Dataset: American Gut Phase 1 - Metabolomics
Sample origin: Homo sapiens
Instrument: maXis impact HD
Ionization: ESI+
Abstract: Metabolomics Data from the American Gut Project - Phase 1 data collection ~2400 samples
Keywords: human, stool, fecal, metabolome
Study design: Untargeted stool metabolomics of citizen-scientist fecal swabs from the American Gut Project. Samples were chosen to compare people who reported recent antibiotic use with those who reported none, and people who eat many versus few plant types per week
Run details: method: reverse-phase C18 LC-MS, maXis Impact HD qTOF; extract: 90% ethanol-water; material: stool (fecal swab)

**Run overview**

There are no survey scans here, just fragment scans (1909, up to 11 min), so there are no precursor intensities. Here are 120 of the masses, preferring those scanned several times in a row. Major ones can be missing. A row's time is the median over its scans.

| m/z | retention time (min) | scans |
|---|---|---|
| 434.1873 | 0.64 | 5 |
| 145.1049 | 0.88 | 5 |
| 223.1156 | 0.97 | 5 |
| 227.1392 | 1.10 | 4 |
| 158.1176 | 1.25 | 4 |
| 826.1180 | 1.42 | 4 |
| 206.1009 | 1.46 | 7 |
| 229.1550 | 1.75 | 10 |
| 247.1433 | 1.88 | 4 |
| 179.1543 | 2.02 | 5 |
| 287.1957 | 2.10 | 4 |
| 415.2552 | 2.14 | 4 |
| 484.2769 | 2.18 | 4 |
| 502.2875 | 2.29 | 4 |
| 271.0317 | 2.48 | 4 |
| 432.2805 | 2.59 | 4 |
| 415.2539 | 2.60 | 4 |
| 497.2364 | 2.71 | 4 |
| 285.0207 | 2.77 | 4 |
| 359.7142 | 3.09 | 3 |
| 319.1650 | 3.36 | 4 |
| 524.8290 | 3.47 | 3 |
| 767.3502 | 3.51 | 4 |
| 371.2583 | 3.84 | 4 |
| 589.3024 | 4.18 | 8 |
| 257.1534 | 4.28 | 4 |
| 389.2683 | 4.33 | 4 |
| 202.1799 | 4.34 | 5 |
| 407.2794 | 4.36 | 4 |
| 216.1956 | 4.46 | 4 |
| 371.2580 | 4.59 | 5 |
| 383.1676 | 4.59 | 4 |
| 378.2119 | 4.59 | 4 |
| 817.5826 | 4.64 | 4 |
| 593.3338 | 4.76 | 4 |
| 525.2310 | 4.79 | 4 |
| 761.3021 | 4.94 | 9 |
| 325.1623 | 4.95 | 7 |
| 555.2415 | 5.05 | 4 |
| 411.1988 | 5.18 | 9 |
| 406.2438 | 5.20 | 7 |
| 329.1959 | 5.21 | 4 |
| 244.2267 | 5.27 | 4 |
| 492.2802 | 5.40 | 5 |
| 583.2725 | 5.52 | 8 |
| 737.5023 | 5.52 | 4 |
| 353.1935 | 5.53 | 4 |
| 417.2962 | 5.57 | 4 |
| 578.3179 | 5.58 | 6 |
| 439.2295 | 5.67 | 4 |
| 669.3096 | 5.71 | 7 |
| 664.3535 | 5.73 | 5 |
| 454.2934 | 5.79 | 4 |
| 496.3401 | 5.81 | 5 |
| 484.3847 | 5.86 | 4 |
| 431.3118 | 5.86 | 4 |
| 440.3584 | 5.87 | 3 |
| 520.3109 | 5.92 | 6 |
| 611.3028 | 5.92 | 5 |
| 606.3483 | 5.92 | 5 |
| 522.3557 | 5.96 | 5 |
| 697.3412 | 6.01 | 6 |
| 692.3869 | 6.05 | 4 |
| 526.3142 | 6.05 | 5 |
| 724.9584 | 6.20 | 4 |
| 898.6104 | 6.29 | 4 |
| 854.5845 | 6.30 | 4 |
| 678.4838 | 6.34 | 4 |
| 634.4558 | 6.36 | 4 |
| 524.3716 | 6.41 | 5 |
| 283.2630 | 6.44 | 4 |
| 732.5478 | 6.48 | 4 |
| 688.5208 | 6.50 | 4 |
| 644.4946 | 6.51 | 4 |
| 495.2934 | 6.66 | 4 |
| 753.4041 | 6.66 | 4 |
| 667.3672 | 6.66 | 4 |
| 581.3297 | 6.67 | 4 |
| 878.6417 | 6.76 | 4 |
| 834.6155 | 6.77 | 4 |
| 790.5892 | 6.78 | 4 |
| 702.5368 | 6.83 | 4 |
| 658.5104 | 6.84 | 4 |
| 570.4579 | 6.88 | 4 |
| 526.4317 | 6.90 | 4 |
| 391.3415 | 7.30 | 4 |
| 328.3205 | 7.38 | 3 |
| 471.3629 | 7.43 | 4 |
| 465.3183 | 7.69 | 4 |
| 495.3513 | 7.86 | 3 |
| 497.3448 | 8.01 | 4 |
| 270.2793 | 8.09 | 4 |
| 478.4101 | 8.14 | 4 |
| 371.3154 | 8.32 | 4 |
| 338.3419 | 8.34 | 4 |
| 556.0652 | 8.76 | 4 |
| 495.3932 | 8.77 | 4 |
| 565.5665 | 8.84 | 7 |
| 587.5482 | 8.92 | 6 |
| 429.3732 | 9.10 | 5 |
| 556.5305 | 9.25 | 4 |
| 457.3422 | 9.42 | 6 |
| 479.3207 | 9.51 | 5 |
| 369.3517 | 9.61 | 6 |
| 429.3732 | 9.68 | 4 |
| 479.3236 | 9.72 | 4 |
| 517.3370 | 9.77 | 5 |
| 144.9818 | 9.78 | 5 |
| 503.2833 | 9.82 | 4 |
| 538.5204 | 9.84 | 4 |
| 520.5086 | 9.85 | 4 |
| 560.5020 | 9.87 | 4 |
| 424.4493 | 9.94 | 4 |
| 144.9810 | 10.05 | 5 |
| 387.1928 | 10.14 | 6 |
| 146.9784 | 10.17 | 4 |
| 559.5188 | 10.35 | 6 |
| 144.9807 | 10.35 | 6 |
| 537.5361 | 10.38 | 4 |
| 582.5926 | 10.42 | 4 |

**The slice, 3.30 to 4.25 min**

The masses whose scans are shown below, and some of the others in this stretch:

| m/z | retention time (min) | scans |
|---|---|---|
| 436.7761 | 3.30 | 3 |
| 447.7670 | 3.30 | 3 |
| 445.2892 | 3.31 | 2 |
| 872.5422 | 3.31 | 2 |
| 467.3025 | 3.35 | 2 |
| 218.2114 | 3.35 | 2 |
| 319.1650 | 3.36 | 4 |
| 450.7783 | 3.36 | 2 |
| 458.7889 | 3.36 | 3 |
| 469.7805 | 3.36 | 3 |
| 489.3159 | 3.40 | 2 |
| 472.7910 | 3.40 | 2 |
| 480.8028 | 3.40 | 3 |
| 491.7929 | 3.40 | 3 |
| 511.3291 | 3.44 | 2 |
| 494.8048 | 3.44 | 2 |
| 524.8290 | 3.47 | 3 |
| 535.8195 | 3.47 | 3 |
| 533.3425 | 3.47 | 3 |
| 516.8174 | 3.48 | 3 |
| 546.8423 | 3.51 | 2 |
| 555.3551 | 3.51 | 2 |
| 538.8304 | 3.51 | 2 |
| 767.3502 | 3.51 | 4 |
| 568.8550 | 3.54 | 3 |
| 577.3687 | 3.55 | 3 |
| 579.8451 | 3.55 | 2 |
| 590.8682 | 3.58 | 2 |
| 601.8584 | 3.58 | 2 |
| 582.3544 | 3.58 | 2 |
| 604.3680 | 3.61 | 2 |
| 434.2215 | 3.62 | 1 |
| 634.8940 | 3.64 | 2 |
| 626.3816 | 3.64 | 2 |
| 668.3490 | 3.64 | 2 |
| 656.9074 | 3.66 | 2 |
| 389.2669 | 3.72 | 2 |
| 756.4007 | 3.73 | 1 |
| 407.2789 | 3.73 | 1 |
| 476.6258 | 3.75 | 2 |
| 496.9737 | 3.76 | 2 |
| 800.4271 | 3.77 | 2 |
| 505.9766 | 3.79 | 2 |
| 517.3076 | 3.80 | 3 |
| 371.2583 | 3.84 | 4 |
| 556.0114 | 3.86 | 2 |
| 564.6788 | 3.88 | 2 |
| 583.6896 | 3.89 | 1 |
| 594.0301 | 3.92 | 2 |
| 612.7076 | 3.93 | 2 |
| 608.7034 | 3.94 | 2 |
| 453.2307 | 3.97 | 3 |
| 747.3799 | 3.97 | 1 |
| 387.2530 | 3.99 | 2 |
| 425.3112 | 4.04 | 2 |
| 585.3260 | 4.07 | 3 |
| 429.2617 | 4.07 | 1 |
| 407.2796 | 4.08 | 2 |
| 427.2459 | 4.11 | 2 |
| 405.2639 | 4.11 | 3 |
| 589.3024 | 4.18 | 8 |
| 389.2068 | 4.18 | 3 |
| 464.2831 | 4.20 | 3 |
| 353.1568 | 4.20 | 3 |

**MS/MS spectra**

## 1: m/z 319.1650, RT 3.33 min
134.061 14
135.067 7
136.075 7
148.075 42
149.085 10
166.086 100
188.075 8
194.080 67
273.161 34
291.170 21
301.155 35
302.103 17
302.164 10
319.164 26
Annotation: Likely formula C17H22N2O4 ([M+H]+, ion C17H23N2O4+). Confidence 0.92.
Peaks:
  134.061 C8H8NO+ (loss of C9H15NO3)
  136.075 C8H10NO+ (loss of C9H13NO3)
  148.075 C9H10NO+ (loss of C8H13NO3)
  166.086 C9H12NO2+ (loss of C8H11NO2)
  194.080 C10H12NO3+ (loss of C7H11NO)
  273.161 C16H21N2O2+ (loss of CH2O2)
  291.170 C16H23N2O3+ (loss of CO)
  301.155 C17H21N2O3+ (loss of H2O)
  319.164 C17H23N2O4+ (precursor)

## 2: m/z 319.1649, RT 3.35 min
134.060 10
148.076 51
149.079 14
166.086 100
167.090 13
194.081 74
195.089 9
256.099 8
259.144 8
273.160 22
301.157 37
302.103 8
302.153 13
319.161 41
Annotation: Likely formula C17H22N2O4 ([M+H]+, ion C17H23N2O4+). Confidence 0.92.
Peaks:
  134.060 C8H8NO+ (loss of C9H15NO3)
  148.076 C9H10NO+ (loss of C8H13NO3)
  166.086 C9H12NO2+ (loss of C8H11NO2)
  194.081 C10H12NO3+ (loss of C7H11NO)
  259.144 C15H19N2O2+ (loss of C2H4O2)
  273.160 C16H21N2O2+ (loss of CH2O2)

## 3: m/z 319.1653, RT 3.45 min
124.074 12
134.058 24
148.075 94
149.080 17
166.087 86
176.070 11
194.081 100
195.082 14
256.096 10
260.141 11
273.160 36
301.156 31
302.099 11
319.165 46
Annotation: Likely formula C17H22N2O4 ([M+H]+, ion C17H23N2O4+). Confidence 0.91.
Peaks:
  148.075 C9H10NO+ (loss of C8H13NO3)
  166.087 C9H12NO2+ (loss of C8H11NO2)
  176.070 C10H10NO2+ (loss of C7H13NO2)
  194.081 C10H12NO3+ (loss of C7H11NO)
  256.096 C15H14NO3+
  260.141 C16H20O3+•
  273.160 C16H21N2O2+ (loss of CH2O2)
  319.165 C17H23N2O4+ (precursor)

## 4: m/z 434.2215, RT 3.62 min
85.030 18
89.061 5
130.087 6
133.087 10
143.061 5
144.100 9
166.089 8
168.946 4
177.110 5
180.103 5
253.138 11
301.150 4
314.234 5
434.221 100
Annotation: Small ions: 143.061 C9H7N2+, 130.087 C6H12NO2+.

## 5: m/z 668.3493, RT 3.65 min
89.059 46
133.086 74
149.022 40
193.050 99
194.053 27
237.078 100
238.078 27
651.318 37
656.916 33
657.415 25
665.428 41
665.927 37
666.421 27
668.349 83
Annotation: Ion formula C30H54NO15+; adduct and structure open. Confidence 0.97. Likely class: Benzene and substituted derivatives.
Peaks:
  89.059 C4H9O2+
  133.086 C6H13O3+
  149.022 C8H5O3+
  193.050 C10H9O4+
  237.078 C15H11NO2+•
  238.078 C19H10+•
  668.349 C30H54NO15+ (precursor)

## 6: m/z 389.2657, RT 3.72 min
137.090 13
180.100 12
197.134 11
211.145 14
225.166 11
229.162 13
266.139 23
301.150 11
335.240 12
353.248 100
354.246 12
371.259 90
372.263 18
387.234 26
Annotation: No annotation.

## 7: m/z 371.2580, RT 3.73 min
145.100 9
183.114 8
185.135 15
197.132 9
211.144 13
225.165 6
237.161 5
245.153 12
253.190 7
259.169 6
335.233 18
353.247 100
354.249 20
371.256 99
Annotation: Ion formula C24H35O3+; adduct and structure open. Confidence 1.00.
Peaks:
  197.132 C15H17+ (loss of C9H18O3)
  245.153 C16H21O2+ (loss of C8H14O)
  259.169 C17H23O2+ (loss of C7H12O)
  353.247 C24H33O2+ (loss of H2O)
  371.256 C24H35O3+ (precursor)

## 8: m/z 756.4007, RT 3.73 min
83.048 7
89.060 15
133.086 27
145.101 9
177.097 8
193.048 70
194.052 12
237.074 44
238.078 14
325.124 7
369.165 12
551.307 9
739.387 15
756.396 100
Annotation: Small ions: 145.101 C11H13+, 133.086 C6H13O3+, 89.060 C4H9O2+. Possible markers: 133.086 (polyethylene glycol unit), 89.060 (polyethylene glycol unit).

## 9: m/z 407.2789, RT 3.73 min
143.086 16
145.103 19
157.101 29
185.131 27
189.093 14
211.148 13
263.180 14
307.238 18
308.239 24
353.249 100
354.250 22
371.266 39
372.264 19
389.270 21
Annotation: Ion formula C24H39O5+; adduct and structure open.

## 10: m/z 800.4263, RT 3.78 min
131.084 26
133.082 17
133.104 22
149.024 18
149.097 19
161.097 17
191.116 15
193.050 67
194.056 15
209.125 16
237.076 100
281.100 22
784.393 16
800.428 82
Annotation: Small ions: 149.097 C10H13O+.

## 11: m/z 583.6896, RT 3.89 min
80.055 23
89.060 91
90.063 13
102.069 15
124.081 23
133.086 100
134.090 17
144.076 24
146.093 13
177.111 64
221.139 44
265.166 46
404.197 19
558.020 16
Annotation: Small ions: 144.076 C5H10N3O2+, 133.086 C6H13O3+. Possible markers: 133.086 (polyethylene glycol unit).

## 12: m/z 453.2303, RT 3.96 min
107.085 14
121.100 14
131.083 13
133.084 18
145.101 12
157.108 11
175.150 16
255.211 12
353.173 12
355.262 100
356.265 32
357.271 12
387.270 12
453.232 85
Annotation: Ion formula probably C24H37O6S+.

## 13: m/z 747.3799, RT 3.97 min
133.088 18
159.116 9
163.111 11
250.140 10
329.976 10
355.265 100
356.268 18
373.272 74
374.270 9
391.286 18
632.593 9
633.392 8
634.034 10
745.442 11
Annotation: Likely formula C36H58O16 ([M+H]+, ion C36H59O16+).

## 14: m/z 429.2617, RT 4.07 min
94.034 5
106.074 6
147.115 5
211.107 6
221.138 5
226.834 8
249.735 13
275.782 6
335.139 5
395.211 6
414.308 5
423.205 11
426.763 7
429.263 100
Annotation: Ion formula probably C24H38NaO5+. Another ion of the same compound would help confirm this.

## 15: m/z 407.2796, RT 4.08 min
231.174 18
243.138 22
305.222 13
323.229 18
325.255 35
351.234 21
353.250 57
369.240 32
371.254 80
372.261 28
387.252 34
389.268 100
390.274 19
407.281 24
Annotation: Ion formula C24H39O5+; adduct and structure open. This scan alone may not settle the call.

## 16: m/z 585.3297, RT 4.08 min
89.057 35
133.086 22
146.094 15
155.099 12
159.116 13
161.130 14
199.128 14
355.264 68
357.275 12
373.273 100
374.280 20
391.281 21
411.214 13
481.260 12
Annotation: Ion formula C30H49O11+; adduct and structure open. This scan alone may not settle the call.

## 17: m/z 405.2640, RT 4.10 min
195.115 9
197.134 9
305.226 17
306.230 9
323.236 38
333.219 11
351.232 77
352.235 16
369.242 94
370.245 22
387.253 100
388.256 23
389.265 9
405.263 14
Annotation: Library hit: 3a-7,12-diketo-cholanic-acid; C24H36O5; [M+H]+; C1(=O)CC2CC(O)CCC2(C)C2CC(=O)C3(C)C(C(C)CCC(=O)O)CCC3C12. Stereochemistry is not determined. Class: Lipids and lipid-like molecules > Steroids and steroid derivatives.
Peaks:
  305.226 C23H29+
  323.236 C23H31O+
  351.232 C24H31O2+ (loss of 3 H2O)
  369.242 C24H33O3+ (loss of 2 H2O)
  387.253 C24H35O4+ (loss of H2O)
  405.263 C24H37O5+ (precursor)

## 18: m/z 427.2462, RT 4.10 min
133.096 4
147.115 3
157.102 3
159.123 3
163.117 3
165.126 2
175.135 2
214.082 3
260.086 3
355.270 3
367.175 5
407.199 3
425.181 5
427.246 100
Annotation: Appears at about the same time as scan 17, and together they fit one molecule, C24H36O5, as [M+H]+ there and [M+Na]+ here. That would make the ion C24H36NaO5+.

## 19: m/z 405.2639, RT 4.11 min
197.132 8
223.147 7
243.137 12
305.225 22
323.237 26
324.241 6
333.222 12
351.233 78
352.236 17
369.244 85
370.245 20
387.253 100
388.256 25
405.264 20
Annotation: Putatively 3a-7,12-diketo-cholanic-acid (C24H36O5, [M+H]+): CC(CCC(=O)O)C1CCC2C3C(=O)CC4CC(O)CCC4(C)C3CC(=O)C12C. Compound class: Lipids and lipid-like molecules / Steroids and steroid derivatives.
Peaks:
  197.132 C15H17+
  243.137 C16H19O2+ (loss of C8H18O3)
  323.237 C23H31O+
  333.222 C24H29O+
  351.233 C24H31O2+ (loss of 3 H2O)
  369.244 C24H33O3+ (loss of 2 H2O)
  387.253 C24H35O4+ (loss of H2O)
  405.264 C24H37O5+ (precursor)

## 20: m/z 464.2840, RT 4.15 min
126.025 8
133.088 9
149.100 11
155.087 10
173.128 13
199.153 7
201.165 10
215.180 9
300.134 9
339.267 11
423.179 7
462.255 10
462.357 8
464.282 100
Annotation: Ion formula probably C26H42NO4S+. This scan alone may not settle the call.

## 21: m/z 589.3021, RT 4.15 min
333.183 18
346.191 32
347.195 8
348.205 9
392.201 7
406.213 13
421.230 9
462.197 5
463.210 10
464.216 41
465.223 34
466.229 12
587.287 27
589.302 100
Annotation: Likely formula C33H40N4O6 ([M+H]+, ion C33H41N4O6+).

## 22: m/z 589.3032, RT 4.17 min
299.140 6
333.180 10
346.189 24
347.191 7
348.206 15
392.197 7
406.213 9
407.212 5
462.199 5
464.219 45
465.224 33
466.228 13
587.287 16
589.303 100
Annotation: Likely formula C33H40N4O6 ([M+H]+, ion C33H41N4O6+). Confidence 0.81.
Possible structures for C33H40N4O6 [M+H]+ (probability):
  CC=C1C(=CC2=NC(=Cc3[nH]c(CC4NC(=O)C(CC)=C4C)c(C)c3CCC(=O)O)C(CCC(=O)O)=C2C)NC(=O)C1C (in silico) 10%
  something else 90%
Peaks:
  299.140 C17H19N2O3+
  333.180 C18H25N2O4+
  346.189 C19H26N2O4+•
  348.206 C22H26N3O+
  392.197 C23H26N3O3+ (loss of C10H15NO3)
  406.213 C24H28N3O3+ (loss of C9H13NO3)
  407.212 C28H27N2O+ (loss of C5H14N2O5)
  464.219 C26H30N3O5+ (loss of C7H11NO)
  465.224 C26H31N3O5+•
  589.303 C33H41N4O6+ (precursor)

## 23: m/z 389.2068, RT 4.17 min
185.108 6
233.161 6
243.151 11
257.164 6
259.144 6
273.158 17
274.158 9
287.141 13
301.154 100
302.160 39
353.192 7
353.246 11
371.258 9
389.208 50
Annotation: Ion formula probably C21H29N2O5+. Confidence 0.57.
Peaks:
  257.164 C16H21N2O+ (loss of C5H8O4)
  259.144 C15H19N2O2+ (loss of C6H10O3)
  274.158 C20H20N+
  301.154 C17H21N2O3+ (loss of C4H8O2)
  389.208 C21H29N2O5+ (precursor)

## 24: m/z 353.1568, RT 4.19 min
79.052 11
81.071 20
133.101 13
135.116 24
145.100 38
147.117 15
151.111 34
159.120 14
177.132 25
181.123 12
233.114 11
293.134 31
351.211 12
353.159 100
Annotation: Ion formula C16H26NaO7+; adduct and structure open. This scan alone may not settle the call.

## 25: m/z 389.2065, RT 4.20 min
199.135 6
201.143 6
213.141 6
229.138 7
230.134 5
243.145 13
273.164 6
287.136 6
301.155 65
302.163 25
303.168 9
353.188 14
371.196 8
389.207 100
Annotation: Ion formula probably C21H29N2O5+. Confidence 0.59.
Peaks:
  301.155 C17H21N2O3+ (loss of C4H8O2)
  302.163 C17H22N2O3+•
  371.196 C21H27N2O4+ (loss of H2O)
  389.207 C21H29N2O5+ (precursor)

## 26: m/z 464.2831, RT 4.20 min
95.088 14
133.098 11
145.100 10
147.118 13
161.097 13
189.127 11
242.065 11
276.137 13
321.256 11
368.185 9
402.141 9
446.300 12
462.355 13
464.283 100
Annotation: Ion formula probably C26H42NO4S+. This scan alone may not settle the call.

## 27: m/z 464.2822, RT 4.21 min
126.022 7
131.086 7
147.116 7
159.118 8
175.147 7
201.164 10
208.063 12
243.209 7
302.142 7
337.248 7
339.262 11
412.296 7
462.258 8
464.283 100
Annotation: [M+H-H2O]+ of C26H43NO5S; a weak lead is CC(CCC(=O)NCCS(=O)(=O)O)C1CCC2C3CC=C4CC(O)CCC4(C)C3CCC12C or something close to it.

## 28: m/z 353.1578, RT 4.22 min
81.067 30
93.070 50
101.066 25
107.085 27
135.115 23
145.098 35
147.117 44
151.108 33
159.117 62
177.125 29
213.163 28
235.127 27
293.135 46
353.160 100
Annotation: Losses from the precursor: C6H8O6 to 177.125. Small ions: 159.117 C12H15+, 151.108 C5H15N2O3+, 147.117 C11H15+, 107.085 C8H11+, 93.070 C7H9+.

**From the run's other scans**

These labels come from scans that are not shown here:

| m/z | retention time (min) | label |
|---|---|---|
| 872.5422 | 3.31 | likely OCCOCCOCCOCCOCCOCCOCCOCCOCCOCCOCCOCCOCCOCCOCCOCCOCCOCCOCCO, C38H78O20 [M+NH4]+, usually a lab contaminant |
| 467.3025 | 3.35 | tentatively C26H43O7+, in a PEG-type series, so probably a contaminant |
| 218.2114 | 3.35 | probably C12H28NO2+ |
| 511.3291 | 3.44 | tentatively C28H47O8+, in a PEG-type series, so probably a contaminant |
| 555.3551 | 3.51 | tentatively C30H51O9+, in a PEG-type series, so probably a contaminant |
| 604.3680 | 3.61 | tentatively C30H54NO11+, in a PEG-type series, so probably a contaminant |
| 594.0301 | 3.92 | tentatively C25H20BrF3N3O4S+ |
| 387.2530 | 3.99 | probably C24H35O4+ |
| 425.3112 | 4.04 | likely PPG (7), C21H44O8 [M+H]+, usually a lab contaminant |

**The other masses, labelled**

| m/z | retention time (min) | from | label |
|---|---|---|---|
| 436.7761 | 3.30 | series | likely an ethoxylated polymer, one of a series 44.026 Da apart in neutral mass |
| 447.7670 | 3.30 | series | likely an ethoxylated polymer, one of a series 44.026 Da apart in neutral mass |
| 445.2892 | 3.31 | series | likely an ethoxylated polymer, one of a series 44.026 Da apart in neutral mass |
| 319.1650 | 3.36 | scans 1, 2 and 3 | probably C17H22N2O4 [M+H]+ |
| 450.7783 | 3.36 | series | likely an ethoxylated polymer, one of a series 44.026 Da apart in neutral mass |
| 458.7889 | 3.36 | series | likely an ethoxylated polymer, one of a series 44.026 Da apart in neutral mass |
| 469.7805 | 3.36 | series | likely an ethoxylated polymer, one of a series 44.026 Da apart in neutral mass |
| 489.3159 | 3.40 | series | likely an ethoxylated polymer, one of a series 44.026 Da apart in neutral mass |
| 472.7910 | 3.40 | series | likely an ethoxylated polymer, one of a series 44.026 Da apart in neutral mass |
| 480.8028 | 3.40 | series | likely an ethoxylated polymer, one of a series 44.026 Da apart in neutral mass |
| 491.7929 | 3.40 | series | likely an ethoxylated polymer, one of a series 44.026 Da apart in neutral mass |
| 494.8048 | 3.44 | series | likely an ethoxylated polymer, one of a series 44.026 Da apart in neutral mass |
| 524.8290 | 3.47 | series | likely an ethoxylated polymer, one of a series 44.026 Da apart in neutral mass |
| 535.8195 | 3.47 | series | likely an ethoxylated polymer, one of a series 44.026 Da apart in neutral mass |
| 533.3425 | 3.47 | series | likely an ethoxylated polymer, one of a series 44.026 Da apart in neutral mass |
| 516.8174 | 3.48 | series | likely an ethoxylated polymer, one of a series 44.026 Da apart in neutral mass |
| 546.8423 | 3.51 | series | likely an ethoxylated polymer, one of a series 44.026 Da apart in neutral mass |
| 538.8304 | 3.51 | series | likely an ethoxylated polymer, one of a series 44.026 Da apart in neutral mass |
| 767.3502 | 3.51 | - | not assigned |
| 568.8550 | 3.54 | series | likely an ethoxylated polymer, one of a series 44.026 Da apart in neutral mass |
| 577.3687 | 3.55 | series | likely an ethoxylated polymer, one of a series 44.026 Da apart in neutral mass |
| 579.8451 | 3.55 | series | likely an ethoxylated polymer, one of a series 44.026 Da apart in neutral mass |
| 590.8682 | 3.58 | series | likely an ethoxylated polymer, one of a series 44.026 Da apart in neutral mass |
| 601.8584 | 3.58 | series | likely an ethoxylated polymer, one of a series 44.026 Da apart in neutral mass |
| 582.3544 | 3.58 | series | likely an ethoxylated polymer, one of a series 44.026 Da apart in neutral mass |
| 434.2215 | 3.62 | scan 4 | not assigned |
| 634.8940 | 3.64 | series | likely an ethoxylated polymer, one of a series 44.026 Da apart in neutral mass |
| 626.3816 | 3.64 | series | likely an ethoxylated polymer, one of a series 44.026 Da apart in neutral mass |
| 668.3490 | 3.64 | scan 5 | C30H54NO15+, in a PEG-type series, so probably a contaminant |
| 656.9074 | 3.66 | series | likely an ethoxylated polymer, one of a series 44.026 Da apart in neutral mass |
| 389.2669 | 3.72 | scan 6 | not assigned |
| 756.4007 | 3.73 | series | likely an ethoxylated polymer, one of a series 44.026 Da apart in neutral mass |
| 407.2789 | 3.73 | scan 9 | probably C24H39O5+ |
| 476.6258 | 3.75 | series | likely an ethoxylated polymer, one of a series 44.026 Da apart in neutral mass |
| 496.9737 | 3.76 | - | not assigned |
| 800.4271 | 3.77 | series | likely an ethoxylated polymer, one of a series 44.026 Da apart in neutral mass |
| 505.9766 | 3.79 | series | likely an ethoxylated polymer, one of a series 44.026 Da apart in neutral mass |
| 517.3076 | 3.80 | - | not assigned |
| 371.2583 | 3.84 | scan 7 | C24H35O3+ |
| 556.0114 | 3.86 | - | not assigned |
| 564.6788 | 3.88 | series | likely an ethoxylated polymer, one of a series 44.026 Da apart in neutral mass |
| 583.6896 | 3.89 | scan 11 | not assigned |
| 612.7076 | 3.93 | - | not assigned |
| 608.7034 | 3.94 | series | likely an ethoxylated polymer, one of a series 44.026 Da apart in neutral mass |
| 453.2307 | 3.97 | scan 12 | tentatively C24H37O6S+ |
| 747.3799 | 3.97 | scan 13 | probably C36H58O16 [M+H]+ |
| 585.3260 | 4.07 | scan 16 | probably C30H49O11+ |
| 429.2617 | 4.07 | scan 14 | tentatively C24H38NaO5+ |
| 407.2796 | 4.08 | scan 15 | probably C24H39O5+ |
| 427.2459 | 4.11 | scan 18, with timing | probably [M+Na]+ of the molecule that gives 405.2639 (putatively 3a-7,12-diketo-cholanic-acid) |
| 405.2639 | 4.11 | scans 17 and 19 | putatively 3a-7,12-diketo-cholanic-acid, C24H36O5 [M+H]+ |
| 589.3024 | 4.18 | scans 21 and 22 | probably C33H40N4O6 [M+H]+ |
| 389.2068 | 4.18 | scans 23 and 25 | tentatively C21H29N2O5+ |
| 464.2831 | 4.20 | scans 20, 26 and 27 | tentatively CC(CCC(=O)NCCS(=O)(=O)O)C1CCC2C3CC=C4CC(O)CCC4(C)C3CCC12C or an isomer, C26H43NO5S [M+H-H2O]+ |
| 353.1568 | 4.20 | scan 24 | probably C16H26NaO7+ |

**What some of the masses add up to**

- At 4.11 min, 2 masses probably come from one molecule, putatively 3a-7,12-diketo-cholanic-acid (C24H36O5): 405.2639 [M+H]+ and 427.2459 [M+Na]+.